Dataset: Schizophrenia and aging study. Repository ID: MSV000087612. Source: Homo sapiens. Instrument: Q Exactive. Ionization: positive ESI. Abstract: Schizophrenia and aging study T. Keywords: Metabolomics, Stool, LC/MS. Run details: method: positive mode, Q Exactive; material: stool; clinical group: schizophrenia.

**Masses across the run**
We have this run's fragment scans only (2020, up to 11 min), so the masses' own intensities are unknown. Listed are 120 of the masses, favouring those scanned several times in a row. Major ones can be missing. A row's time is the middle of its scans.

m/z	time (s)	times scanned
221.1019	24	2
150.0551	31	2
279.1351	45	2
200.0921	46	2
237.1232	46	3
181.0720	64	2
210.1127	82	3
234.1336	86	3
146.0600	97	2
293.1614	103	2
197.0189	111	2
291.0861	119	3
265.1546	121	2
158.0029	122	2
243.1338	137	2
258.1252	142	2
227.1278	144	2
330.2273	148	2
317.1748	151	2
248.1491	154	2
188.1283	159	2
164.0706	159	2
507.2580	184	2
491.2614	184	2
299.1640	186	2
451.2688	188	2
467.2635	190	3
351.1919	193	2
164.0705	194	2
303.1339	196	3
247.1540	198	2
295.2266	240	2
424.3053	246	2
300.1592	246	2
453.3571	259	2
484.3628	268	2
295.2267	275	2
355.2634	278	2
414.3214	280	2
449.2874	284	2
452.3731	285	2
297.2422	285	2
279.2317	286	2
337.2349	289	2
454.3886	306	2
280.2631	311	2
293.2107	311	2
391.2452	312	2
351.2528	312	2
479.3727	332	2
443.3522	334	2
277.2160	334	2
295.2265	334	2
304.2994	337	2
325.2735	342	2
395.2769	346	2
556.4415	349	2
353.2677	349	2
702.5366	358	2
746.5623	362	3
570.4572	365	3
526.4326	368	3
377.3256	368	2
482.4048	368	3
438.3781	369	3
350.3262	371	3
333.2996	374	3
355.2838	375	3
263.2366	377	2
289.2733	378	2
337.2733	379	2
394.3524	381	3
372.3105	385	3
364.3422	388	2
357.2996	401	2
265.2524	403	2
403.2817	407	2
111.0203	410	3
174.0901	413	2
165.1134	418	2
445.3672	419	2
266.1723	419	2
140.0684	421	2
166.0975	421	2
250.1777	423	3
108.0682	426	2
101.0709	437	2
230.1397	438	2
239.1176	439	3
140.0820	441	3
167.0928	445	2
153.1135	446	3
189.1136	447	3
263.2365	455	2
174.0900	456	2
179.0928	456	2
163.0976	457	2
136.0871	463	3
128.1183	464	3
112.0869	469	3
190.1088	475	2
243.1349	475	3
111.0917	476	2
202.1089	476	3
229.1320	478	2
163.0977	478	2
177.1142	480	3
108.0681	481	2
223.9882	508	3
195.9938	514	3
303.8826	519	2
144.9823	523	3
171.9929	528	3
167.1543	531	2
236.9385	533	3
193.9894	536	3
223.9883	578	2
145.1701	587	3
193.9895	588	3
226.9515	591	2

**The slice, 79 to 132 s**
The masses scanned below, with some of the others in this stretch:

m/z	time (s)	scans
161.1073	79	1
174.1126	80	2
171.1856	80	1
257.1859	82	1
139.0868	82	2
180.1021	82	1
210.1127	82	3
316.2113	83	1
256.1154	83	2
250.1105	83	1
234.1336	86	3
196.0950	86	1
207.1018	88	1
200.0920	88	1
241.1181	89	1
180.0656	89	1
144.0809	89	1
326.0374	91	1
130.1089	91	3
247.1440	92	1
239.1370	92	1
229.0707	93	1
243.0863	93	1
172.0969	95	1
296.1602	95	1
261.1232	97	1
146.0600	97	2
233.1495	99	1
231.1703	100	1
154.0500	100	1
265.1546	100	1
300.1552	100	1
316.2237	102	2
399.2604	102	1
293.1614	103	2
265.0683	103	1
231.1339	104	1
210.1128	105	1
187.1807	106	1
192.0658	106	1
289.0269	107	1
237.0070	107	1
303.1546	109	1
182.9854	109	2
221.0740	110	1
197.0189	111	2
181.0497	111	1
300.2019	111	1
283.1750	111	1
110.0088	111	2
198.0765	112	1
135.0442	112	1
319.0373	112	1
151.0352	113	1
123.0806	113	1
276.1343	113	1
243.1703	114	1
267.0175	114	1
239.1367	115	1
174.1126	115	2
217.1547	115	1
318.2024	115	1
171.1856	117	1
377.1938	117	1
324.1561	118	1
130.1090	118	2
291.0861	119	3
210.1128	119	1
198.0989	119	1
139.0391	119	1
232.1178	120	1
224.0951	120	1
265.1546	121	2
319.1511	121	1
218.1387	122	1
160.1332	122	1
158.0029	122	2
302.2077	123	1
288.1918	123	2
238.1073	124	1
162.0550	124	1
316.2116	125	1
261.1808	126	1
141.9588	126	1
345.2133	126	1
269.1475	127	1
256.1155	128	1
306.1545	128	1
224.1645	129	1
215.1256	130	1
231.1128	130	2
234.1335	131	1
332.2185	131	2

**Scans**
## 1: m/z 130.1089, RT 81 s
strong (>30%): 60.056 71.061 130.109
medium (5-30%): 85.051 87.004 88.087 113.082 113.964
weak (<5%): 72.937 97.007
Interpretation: Ion C4H12N5+, likely [M+H]+ of C4H11N5; structure open. Estimated probability 0.98.
Fragment ions: 71.061 C3H7N2+; 88.087 C3H10N3+; 113.082 C4H9N4+; 130.109 C4H12N5+ (precursor)

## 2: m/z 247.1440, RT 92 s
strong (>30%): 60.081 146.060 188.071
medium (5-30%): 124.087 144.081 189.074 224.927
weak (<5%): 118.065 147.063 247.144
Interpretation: Neutral formula C14H18N2O2 ([M+H]+); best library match Hypaphorine, SMILES C(=O)([O-])C(Cc1c[nH]c2ccccc12)[N+](C)(C)C.
Fragment ions: 60.081 C3H10N+ protonated trimethylamine; 118.065 C8H8N+; 144.081 C10H10N+; 146.060 C9H8NO+; 188.071 C11H10NO2+; 247.144 C14H19N2O2+ (precursor)

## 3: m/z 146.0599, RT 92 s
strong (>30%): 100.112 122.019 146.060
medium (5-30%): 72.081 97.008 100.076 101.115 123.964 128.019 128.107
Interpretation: Ion formula probably C9H8NO+. Some main peaks are unassigned, so the spectrum may be mixed.

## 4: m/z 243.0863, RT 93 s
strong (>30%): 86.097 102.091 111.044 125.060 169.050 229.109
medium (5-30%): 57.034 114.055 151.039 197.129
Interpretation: Losses from the precursor: C5H8O4 to 111.044. Fragments with one fitting formula: 169.050 C8H9O4+, 125.060 C7H9O2+, 114.055 C5H8NO2+, 111.044 C6H7O2+, 57.034 C3H5O+.

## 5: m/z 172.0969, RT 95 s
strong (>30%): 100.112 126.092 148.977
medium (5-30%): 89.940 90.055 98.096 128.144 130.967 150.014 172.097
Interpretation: Ion C8H14NO3+, likely [M+H]+ of C8H13NO3; structure open. Estimated probability 0.92.
Fragment ions: 90.055 C3H8NO2+; 98.096 C6H12N+; 100.112 C6H14N+; 126.092 C7H12NO+; 172.097 C8H14NO3+ (precursor)

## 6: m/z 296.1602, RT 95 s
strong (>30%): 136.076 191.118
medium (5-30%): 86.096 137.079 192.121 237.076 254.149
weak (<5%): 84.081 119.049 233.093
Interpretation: Ion formula probably C14H22N3O4+. Estimated probability 0.80.
Fragment ions: 84.081 C5H10N+; 86.096 C5H12N+; 119.049 C8H7O+; 136.076 C8H10NO+; 191.118 C11H15N2O+; 254.149 C12H20N3O3+

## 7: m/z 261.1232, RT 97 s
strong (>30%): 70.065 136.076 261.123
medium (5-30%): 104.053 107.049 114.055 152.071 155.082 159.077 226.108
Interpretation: Formula C14H16N2O3, ion [M+H]+. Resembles cyclo(tyrosyl-prolyl) (O=C1C(Cc2ccc(O)cc2)N=C(O)C2CCCN12) but not peak for peak; possibly an isomer. Compound class: Organic acids and derivatives / Carboxylic acids and derivatives.
Fragment ions: 70.065 C4H8N+; 107.049 C7H7O+; 136.076 C8H10NO+; 155.082 C7H11N2O2+; 261.123 C14H17N2O3+ (precursor)

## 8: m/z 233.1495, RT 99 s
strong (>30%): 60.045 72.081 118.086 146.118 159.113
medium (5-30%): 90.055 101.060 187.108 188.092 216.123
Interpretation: The ion is C10H21N2O4+. Estimated probability 0.99. Class: Carboxylic acids and derivatives.
Fragment ions: 60.045 C2H6NO+; 72.081 C4H10N+; 90.055 C3H8NO2+; 101.060 C5H9O2+; 118.086 C5H12NO2+; 146.118 C7H16NO2+; 159.113 C7H15N2O2+; 187.108 C8H15N2O3+; 188.092 C8H14NO4+; 216.123 C10H18NO4+

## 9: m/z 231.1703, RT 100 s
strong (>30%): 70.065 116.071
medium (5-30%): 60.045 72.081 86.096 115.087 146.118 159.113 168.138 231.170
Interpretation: Ion C11H23N2O3+, likely [M+H]+ of C11H22N2O3; structure open. Estimated probability 0.94. Class: Carboxylic acids and derivatives.
Fragment ions: 60.045 C2H6NO+; 70.065 C4H8N+; 72.081 C4H10N+; 86.096 C5H12N+; 115.087 C5H11N2O+; 116.071 C5H10NO2+; 146.118 C7H16NO2+; 159.113 C7H15N2O2+; 168.138 C10H18NO+; 231.170 C11H23N2O3+ (precursor)

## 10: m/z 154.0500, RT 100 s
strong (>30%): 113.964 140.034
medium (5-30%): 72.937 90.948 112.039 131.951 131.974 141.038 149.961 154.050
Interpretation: Ion C7H8NO3+, likely [M+H]+ of C7H7NO3; structure open. Estimated probability 0.96.
Ranked candidates for C7H7NO3 [M+H]+: methyl 5-hydroxypyridine-2-carboxylate, COC(=O)c1ccc(O)cn1: 8%; methyl 3-hydroxypyridine-2-carboxylate, COC(=O)c1ncccc1O: 5%; something else: 87%
Fragment ions: 112.039 C5H6NO2+; 140.034 C6H6NO3+; 154.050 C7H8NO3+ (precursor)

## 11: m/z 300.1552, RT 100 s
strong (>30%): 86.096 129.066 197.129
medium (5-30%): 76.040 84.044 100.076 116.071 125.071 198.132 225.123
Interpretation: Ion C13H22N3O5+, likely [M+H]+ of C13H21N3O5; structure open. Estimated probability 0.79.
Fragment ions: 76.040 C2H6NO2+; 84.044 C4H6NO+; 86.096 C5H12N+; 100.076 C5H10NO+; 116.071 C5H10NO2+; 125.071 C6H9N2O+; 129.066 C5H9N2O2+; 197.129 C10H17N2O2+; 225.123 C11H17N2O3+

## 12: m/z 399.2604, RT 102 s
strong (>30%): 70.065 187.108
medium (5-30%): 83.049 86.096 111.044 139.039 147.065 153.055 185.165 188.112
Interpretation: Ion C19H35N4O5+, likely [M+H]+ of C19H34N4O5; structure open. Estimated probability 0.93. Class: Polypeptides.
Ranked candidates for C19H34N4O5 [M+H]+: CC(C)CC(N)C(=O)NC(C(=O)N1CCCC1C(=O)NC(C)C(=O)O)C(C)C (in silico): 6%; CCC(C)C(N)C(=O)NC(C(=O)N1CCCC1C(=O)NC(C)C(=O)O)C(C)C (in silico): 4%; CCC(C)C(NC(=O)C(N)C(C)C)C(=O)N1CCCC1C(=O)NC(C)C(=O)O (in silico): 4%; something else: 86%
Fragment ions: 70.065 C4H8N+; 83.049 C5H7O+; 86.096 C5H12N+; 111.044 C6H7O2+; 139.039 C7H7O3+; 147.065 C6H11O4+; 153.055 C8H9O3+; 185.165 C10H21N2O+; 187.108 C8H15N2O3+

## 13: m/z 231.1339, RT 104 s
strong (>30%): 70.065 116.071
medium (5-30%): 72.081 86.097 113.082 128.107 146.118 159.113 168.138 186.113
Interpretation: The ion is C10H19N2O4+. Estimated probability 0.97.
Fragment ions: 70.065 C4H8N+; 72.081 C4H10N+; 86.097 C5H12N+; 116.071 C5H10NO2+; 128.107 C7H14NO+; 146.118 C7H16NO2+; 159.113 C7H15N2O2+; 186.113 C9H16NO3+

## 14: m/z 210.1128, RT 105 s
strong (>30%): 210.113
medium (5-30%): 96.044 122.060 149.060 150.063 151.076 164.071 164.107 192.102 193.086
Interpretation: Ion formula probably C11H16NO3+. Estimated probability 0.87.
Fragment ions: 96.044 C5H6NO+; 122.060 C7H8NO+; 149.060 C9H9O2+; 151.076 C9H11O2+; 164.071 C9H10NO2+; 164.107 C10H14NO+; 192.102 C11H14NO2+; 193.086 C11H13O3+; 210.113 C11H16NO3+ (precursor)

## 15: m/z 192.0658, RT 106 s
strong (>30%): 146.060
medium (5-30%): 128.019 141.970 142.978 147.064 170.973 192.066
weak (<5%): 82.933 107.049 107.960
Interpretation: [M+H]+ of C10H9NO3; best candidate, uncertain: 5-hydroxyindole-3-acetic acid, O=C(O)Cc1c[nH]c2ccc(O)cc12. Estimated probability 0.53. Class: Indoles and derivatives.
Ranked candidates for C10H9NO3 [M+H]+: 5-hydroxyindole-3-acetic acid, O=C(O)Cc1c[nH]c2ccc(O)cc12: 53%; (2-oxo-2,3-dihydro-1H-indol-3-yl)acetic acid, O=C(O)CC1C(O)=Nc2ccccc21: 7%; something else: 40%
Fragment ions: 146.060 C9H8NO+; 192.066 C10H10NO3+ (precursor)

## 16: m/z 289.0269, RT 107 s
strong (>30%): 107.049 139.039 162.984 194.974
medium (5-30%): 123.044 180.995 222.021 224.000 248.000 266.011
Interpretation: Fragments with one fitting formula: 123.044 C7H7O2+, 107.049 C7H7O+.

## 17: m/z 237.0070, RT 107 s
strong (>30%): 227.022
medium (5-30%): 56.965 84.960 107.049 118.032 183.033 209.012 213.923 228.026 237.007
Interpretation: Probably not a sample metabolite as such: calcium adduct ion, CaC9H9O5+. Estimated probability 0.63.

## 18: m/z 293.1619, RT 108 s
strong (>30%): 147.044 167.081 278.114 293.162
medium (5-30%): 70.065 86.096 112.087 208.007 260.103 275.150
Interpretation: Fragments with one fitting formula: 167.081 C8H11N2O2+, 112.087 C5H10N3+, 86.096 C5H12N+, 70.065 C4H8N+.

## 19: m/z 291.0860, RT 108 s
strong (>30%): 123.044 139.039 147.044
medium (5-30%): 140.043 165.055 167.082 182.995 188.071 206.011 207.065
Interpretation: C15H14O6, [M+H]+: epicatechin or an isomer (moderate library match). Oc1cc(O)c2c(c1)OC(c1ccc(O)c(O)c1)C(O)C2 Ambiguous: 3`,4,4`,5,7-Pentahydroxyflavan (Oc1cc(O)c2c(c1)OC(c1ccc(O)c(O)c1)CC2O) fits too. Compound class: Phenylpropanoids and polyketides > Flavonoids.
Fragment ions: 123.044 C7H7O2+; 139.039 C7H7O3+; 147.044 C9H7O2+; 165.055 C9H9O3+; 207.065 C11H11O4+

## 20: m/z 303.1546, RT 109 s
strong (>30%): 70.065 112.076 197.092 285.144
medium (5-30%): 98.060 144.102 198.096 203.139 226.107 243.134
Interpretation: Ion C13H23N2O6+, likely [M+H]+ of C13H22N2O6; structure open. Estimated probability 0.86.
Fragment ions: 70.065 C4H8N+; 98.060 C5H8NO+; 112.076 C6H10NO+; 144.102 C7H14NO2+; 197.092 C9H13N2O3+; 203.139 C9H19N2O3+; 226.107 C11H16NO4+; 243.134 C11H19N2O4+; 285.144 C13H21N2O5+

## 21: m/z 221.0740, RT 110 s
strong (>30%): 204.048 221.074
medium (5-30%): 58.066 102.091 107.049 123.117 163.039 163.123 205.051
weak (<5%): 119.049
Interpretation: Losses from the precursor: NH3 to 204.048. Fragments with one fitting formula: 107.049 C7H7O+.

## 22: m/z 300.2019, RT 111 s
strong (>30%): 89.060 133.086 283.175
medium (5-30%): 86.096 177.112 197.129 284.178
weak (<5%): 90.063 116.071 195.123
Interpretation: Best structure, with high confidence: Hexaethylene glycol, OCCOCCOCCOCCOCCOCCO (C12H26O7, [M+NH4]+). Estimated probability 0.93. Class: Organooxygen compounds.
Ranked candidates for C12H26O7 [M+NH4]+: Hexaethylene glycol, OCCOCCOCCOCCOCCOCCO: 93%; something else: 7%
Fragment ions: 89.060 C4H9O2+; 133.086 C6H13O3+; 283.175 C12H27O7+

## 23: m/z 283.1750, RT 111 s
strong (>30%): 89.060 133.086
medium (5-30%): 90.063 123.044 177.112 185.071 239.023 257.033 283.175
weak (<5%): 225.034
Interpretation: Comes out with scan 22, and the two masses fit one molecule, C12H26O7, as [M+NH4]+ there and [M+H]+ here. Likely Hexaethylene glycol, OCCOCCOCCOCCOCCOCCO (C12H26O7, [M+H]+). Estimated probability 0.88. Class: Organooxygen compounds.
Ranked candidates for C12H26O7 [M+H]+: Hexaethylene glycol, OCCOCCOCCOCCOCCOCCO: 88%; something else: 12%
Fragment ions: 89.060 C4H9O2+; 123.044 C7H7O2+; 133.086 C6H13O3+; 177.112 C8H17O4+; 283.175 C12H27O7+ (precursor)

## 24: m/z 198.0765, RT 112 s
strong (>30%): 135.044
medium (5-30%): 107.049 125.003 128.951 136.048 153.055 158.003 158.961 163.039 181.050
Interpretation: Ion formula probably C9H12NO4+. Estimated probability 0.78.
Fragment ions: 107.049 C7H7O+; 135.044 C8H7O2+; 153.055 C8H9O3+; 163.039 C9H7O3+; 181.050 C9H9O4+

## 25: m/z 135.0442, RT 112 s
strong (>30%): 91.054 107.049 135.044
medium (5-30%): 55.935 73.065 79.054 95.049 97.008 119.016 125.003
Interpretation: The ion is C8H7O2+. Estimated probability 1.00.
Ranked candidates: Phthalide, O=C1OCc2ccccc21 as [M+H]+: 20%; Mandelic acid, O=C(O)C(O)c1ccccc1 as [M+H-H2O]+: 13%; 4-(Hydroxymethyl)benzoic acid, O=C(O)c1ccc(CO)cc1 as [M+H-H2O]+: 3%; something else: 64%
Fragment ions: 79.054 C6H7+; 91.054 C7H7+; 107.049 C7H7O+; 135.044 C8H7O2+ (precursor)

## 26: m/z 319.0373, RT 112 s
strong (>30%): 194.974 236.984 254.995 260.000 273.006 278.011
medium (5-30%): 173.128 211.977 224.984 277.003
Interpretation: Probably not a sample metabolite as such: iron adduct ion, FeC13H15N2O4+. Estimated probability 0.82.

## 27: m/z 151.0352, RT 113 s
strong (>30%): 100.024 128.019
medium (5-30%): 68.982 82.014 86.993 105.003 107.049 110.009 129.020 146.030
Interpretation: Probably not a sample metabolite as such: magnesium adduct ion, MgC5H7N2O2+. Estimated probability 0.79.

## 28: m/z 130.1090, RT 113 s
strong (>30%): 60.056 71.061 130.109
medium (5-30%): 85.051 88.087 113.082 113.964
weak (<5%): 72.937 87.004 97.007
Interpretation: Ion C4H12N5+, likely [M+H]+ of C4H11N5; structure open. Estimated probability 0.98. Class: Organonitrogen compounds.
Fragment ions: 71.061 C3H7N2+; 88.087 C3H10N3+; 113.082 C4H9N4+; 130.109 C4H12N5+ (precursor)

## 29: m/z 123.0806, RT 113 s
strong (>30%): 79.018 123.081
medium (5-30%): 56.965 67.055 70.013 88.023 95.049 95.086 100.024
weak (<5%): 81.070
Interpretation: The ion is C8H11O+. Possibly formed in the source. Estimated probability 0.99.
Fragment ions: 67.055 C5H7+; 79.018 C5H3O+; 81.070 C6H9+; 95.049 C6H7O+; 95.086 C7H11+; 123.081 C8H11O+ (precursor)

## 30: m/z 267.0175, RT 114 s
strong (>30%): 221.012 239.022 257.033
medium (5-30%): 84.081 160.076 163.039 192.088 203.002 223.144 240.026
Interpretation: Losses from the precursor: CO to 239.022, CH2O2 to 221.012.

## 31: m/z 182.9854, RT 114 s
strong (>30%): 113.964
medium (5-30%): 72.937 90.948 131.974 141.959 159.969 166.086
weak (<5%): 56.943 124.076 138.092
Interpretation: Reads as inorganic or metal-containing ion. Estimated probability 0.80.

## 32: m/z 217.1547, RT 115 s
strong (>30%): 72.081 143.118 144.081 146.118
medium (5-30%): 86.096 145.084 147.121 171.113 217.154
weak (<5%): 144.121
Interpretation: Ion C10H21N2O3+, likely [M+H]+ of C10H20N2O3; structure open. Estimated probability 0.95.
Ranked candidates for C10H20N2O3 [M+H]+: Valylvaline, CC(C)C(N)C(=O)NC(C(=O)O)C(C)C: 17%; something else: 83%
Fragment ions: 72.081 C4H10N+; 86.096 C5H12N+; 143.118 C7H15N2O+; 146.118 C7H16NO2+; 171.113 C8H15N2O2+; 217.154 C10H21N2O3+ (precursor)

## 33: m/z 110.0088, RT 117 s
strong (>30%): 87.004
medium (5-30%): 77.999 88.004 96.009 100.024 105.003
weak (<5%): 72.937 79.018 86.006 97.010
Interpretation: Probably not a sample metabolite as such: magnesium adduct ion, MgC3H4NO2+. Estimated probability 0.94.

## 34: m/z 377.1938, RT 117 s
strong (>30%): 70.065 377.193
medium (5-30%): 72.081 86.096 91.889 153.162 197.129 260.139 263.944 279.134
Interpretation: Fragments with one fitting formula: 86.096 C5H12N+, 72.081 C4H10N+, 70.065 C4H8N+.

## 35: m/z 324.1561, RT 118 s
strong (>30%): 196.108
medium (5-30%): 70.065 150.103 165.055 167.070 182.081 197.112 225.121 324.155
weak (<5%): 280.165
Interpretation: Fragments with one fitting formula: 167.070 C9H11O3+, 150.103 C8H12N3+, 70.065 C4H8N+.

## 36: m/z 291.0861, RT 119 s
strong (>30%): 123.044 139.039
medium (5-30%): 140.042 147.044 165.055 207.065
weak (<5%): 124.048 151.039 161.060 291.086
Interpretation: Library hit: epicatechin; C15H14O6; [M+H]+; Oc1cc(C2Oc3cc(O)cc(O)c3CC2O)ccc1O. Alternative with the same formula: 3`,4,4`,5,7-Pentahydroxyflavan (Oc1cc(O)c2c(c1)OC(c1ccc(O)c(O)c1)CC2O).
Fragment ions: 123.044 C7H7O2+; 139.039 C7H7O3+; 147.044 C9H7O2+; 151.039 C8H7O3+; 161.060 C10H9O2+; 165.055 C9H9O3+; 207.065 C11H11O4+; 291.086 C15H15O6+ (precursor)

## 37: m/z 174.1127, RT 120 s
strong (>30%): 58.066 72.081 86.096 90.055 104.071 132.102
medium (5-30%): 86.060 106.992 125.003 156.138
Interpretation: Ion C8H16NO3+, likely [M+H]+ of C8H15NO3; structure open. Estimated probability 0.99.
Fragment ions: 58.066 C3H8N+; 72.081 C4H10N+; 86.060 C4H8NO+; 86.096 C5H12N+; 90.055 C3H8NO2+; 104.071 C4H10NO2+; 132.102 C6H14NO2+

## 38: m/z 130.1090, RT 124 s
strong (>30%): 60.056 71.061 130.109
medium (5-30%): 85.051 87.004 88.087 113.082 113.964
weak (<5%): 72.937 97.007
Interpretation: Ion C4H12N5+, likely [M+H]+ of C4H11N5; structure open. Estimated probability 0.99.
Fragment ions: 71.061 C3H7N2+; 88.087 C3H10N3+; 113.082 C4H9N4+; 130.109 C4H12N5+ (precursor)

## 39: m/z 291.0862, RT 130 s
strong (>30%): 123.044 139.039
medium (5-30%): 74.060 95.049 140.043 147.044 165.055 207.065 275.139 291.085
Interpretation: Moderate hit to epicatechin, Oc1cc(O)c2c(c1)OC(c1ccc(O)c(O)c1)C(O)C2; C15H14O6 as [M+H]+. The formula is firmer than the structure. The spectrum does not separate it from 3`,4,4`,5,7-Pentahydroxyflavan (Oc1cc(O)c2c(c1)OC(c1ccc(O)c(O)c1)CC2O).
Fragment ions: 95.049 C6H7O+; 123.044 C7H7O2+; 139.039 C7H7O3+; 147.044 C9H7O2+; 165.055 C9H9O3+; 207.065 C11H11O4+; 291.085 C15H15O6+ (precursor)

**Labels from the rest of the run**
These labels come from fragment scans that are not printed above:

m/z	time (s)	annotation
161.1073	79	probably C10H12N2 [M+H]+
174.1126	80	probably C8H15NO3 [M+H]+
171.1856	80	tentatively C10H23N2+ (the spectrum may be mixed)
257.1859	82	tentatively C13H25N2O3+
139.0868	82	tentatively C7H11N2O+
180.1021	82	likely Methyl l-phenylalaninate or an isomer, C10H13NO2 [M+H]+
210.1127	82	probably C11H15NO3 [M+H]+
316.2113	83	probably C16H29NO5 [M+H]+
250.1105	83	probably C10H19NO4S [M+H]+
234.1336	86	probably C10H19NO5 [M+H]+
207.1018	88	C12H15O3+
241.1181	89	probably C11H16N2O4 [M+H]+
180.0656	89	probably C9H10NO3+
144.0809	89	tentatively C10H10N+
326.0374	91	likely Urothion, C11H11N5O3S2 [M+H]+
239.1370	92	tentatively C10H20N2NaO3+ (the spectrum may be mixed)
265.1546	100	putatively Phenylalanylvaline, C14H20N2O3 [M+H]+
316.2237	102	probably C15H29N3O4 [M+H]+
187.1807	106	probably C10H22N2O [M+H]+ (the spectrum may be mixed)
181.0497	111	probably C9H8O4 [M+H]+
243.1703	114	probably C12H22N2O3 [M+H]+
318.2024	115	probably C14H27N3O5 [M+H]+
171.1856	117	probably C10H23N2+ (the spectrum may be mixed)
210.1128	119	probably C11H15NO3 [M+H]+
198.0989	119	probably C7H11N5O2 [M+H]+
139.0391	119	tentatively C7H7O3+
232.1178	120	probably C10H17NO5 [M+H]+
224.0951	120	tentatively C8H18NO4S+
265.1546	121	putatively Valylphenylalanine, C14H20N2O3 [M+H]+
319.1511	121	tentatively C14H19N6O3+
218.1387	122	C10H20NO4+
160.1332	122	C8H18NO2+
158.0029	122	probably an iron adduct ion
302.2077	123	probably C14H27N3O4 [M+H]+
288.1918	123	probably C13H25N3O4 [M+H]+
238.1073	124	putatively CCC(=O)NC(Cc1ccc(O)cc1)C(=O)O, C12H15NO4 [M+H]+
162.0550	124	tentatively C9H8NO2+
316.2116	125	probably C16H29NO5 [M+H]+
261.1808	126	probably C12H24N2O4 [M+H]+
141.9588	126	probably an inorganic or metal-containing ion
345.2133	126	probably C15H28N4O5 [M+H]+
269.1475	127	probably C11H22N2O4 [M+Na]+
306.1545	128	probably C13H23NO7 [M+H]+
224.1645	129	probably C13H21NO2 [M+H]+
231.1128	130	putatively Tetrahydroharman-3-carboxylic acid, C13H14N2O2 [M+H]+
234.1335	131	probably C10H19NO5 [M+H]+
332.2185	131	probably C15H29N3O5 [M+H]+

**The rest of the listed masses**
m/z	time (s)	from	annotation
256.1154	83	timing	probably [M+Na]+ of the molecule that gives 234.1336 (C10H19NO5)
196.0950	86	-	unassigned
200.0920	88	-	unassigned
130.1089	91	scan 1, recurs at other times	probably C4H11N5 [M+H]+ (perhaps background, or a peak's tail)
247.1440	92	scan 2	putatively Hypaphorine, C14H18N2O2 [M+H]+
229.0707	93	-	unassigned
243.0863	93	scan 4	unassigned
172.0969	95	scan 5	probably C8H13NO3 [M+H]+
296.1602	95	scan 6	tentatively C14H22N3O4+
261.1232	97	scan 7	tentatively cyclo(tyrosyl-prolyl) or an isomer, C14H16N2O3 [M+H]+
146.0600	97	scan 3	tentatively C9H8NO+ (the spectrum may be mixed)
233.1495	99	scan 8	C10H21N2O4+
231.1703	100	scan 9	probably C11H22N2O3 [M+H]+
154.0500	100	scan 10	probably C7H7NO3 [M+H]+
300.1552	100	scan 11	probably C13H21N3O5 [M+H]+
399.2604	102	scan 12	probably C19H34N4O5 [M+H]+
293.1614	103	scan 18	unassigned
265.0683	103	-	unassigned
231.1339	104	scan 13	C10H19N2O4+
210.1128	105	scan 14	tentatively C11H16NO3+
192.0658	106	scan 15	tentatively 5-hydroxyindole-3-acetic acid, C10H9NO3 [M+H]+
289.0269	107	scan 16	unassigned
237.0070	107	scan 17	probably a calcium adduct ion
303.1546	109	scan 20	probably C13H22N2O6 [M+H]+
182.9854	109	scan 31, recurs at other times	probably an inorganic or metal-containing ion (perhaps background, or a peak's tail)
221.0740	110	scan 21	unassigned
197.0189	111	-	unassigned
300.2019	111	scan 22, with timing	probably [M+NH4]+ of the molecule that gives 283.1750 (likely Hexaethylene glycol), usually a lab contaminant
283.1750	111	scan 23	likely Hexaethylene glycol, C12H26O7 [M+H]+, usually a lab contaminant
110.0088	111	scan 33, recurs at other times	probably a magnesium adduct ion (perhaps background, or a peak's tail)
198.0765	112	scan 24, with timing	probably [M+NH4]+ of the molecule that gives 181.0497 (C9H8O4)
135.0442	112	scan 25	C8H7O2+
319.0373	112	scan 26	probably an iron adduct ion
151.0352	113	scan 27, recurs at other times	probably a magnesium adduct ion (perhaps background, or a peak's tail)
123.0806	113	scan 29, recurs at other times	C8H11O+ (perhaps background, or a peak's tail)
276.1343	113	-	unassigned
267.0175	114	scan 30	unassigned
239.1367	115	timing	probably [M+Na]+ of the molecule that gives 217.1547 (C10H20N2O3)
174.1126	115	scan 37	probably C8H15NO3 [M+H]+
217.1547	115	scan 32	probably C10H20N2O3 [M+H]+
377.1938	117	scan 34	unassigned
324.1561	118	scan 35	unassigned
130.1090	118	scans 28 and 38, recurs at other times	probably C4H11N5 [M+H]+ (perhaps background, or a peak's tail)
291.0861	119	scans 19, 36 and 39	putatively epicatechin or an isomer, C15H14O6 [M+H]+
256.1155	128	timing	probably [M+Na]+ of the molecule that gives 234.1335 (C10H19NO5)
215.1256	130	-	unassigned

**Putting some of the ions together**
- At 86 s, 2 masses probably come from one molecule, C10H19NO5: 234.1336 [M+H]+ and 256.1154 [M+Na]+.
- At 111 s, 2 masses probably come from one molecule, C9H8O4: 181.0497 [M+H]+ and 198.0765 [M+NH4]+.
- At 111 s, 2 masses probably come from one molecule, likely Hexaethylene glycol (C12H26O7), usually a lab contaminant: 283.1750 [M+H]+ and 300.2019 [M+NH4]+.
- At 115 s, 2 masses probably come from one molecule, C10H20N2O3: 217.1547 [M+H]+ and 239.1367 [M+Na]+.
- At 131 s, 2 masses probably come from one molecule, C10H19NO5: 234.1335 [M+H]+ and 256.1155 [M+Na]+.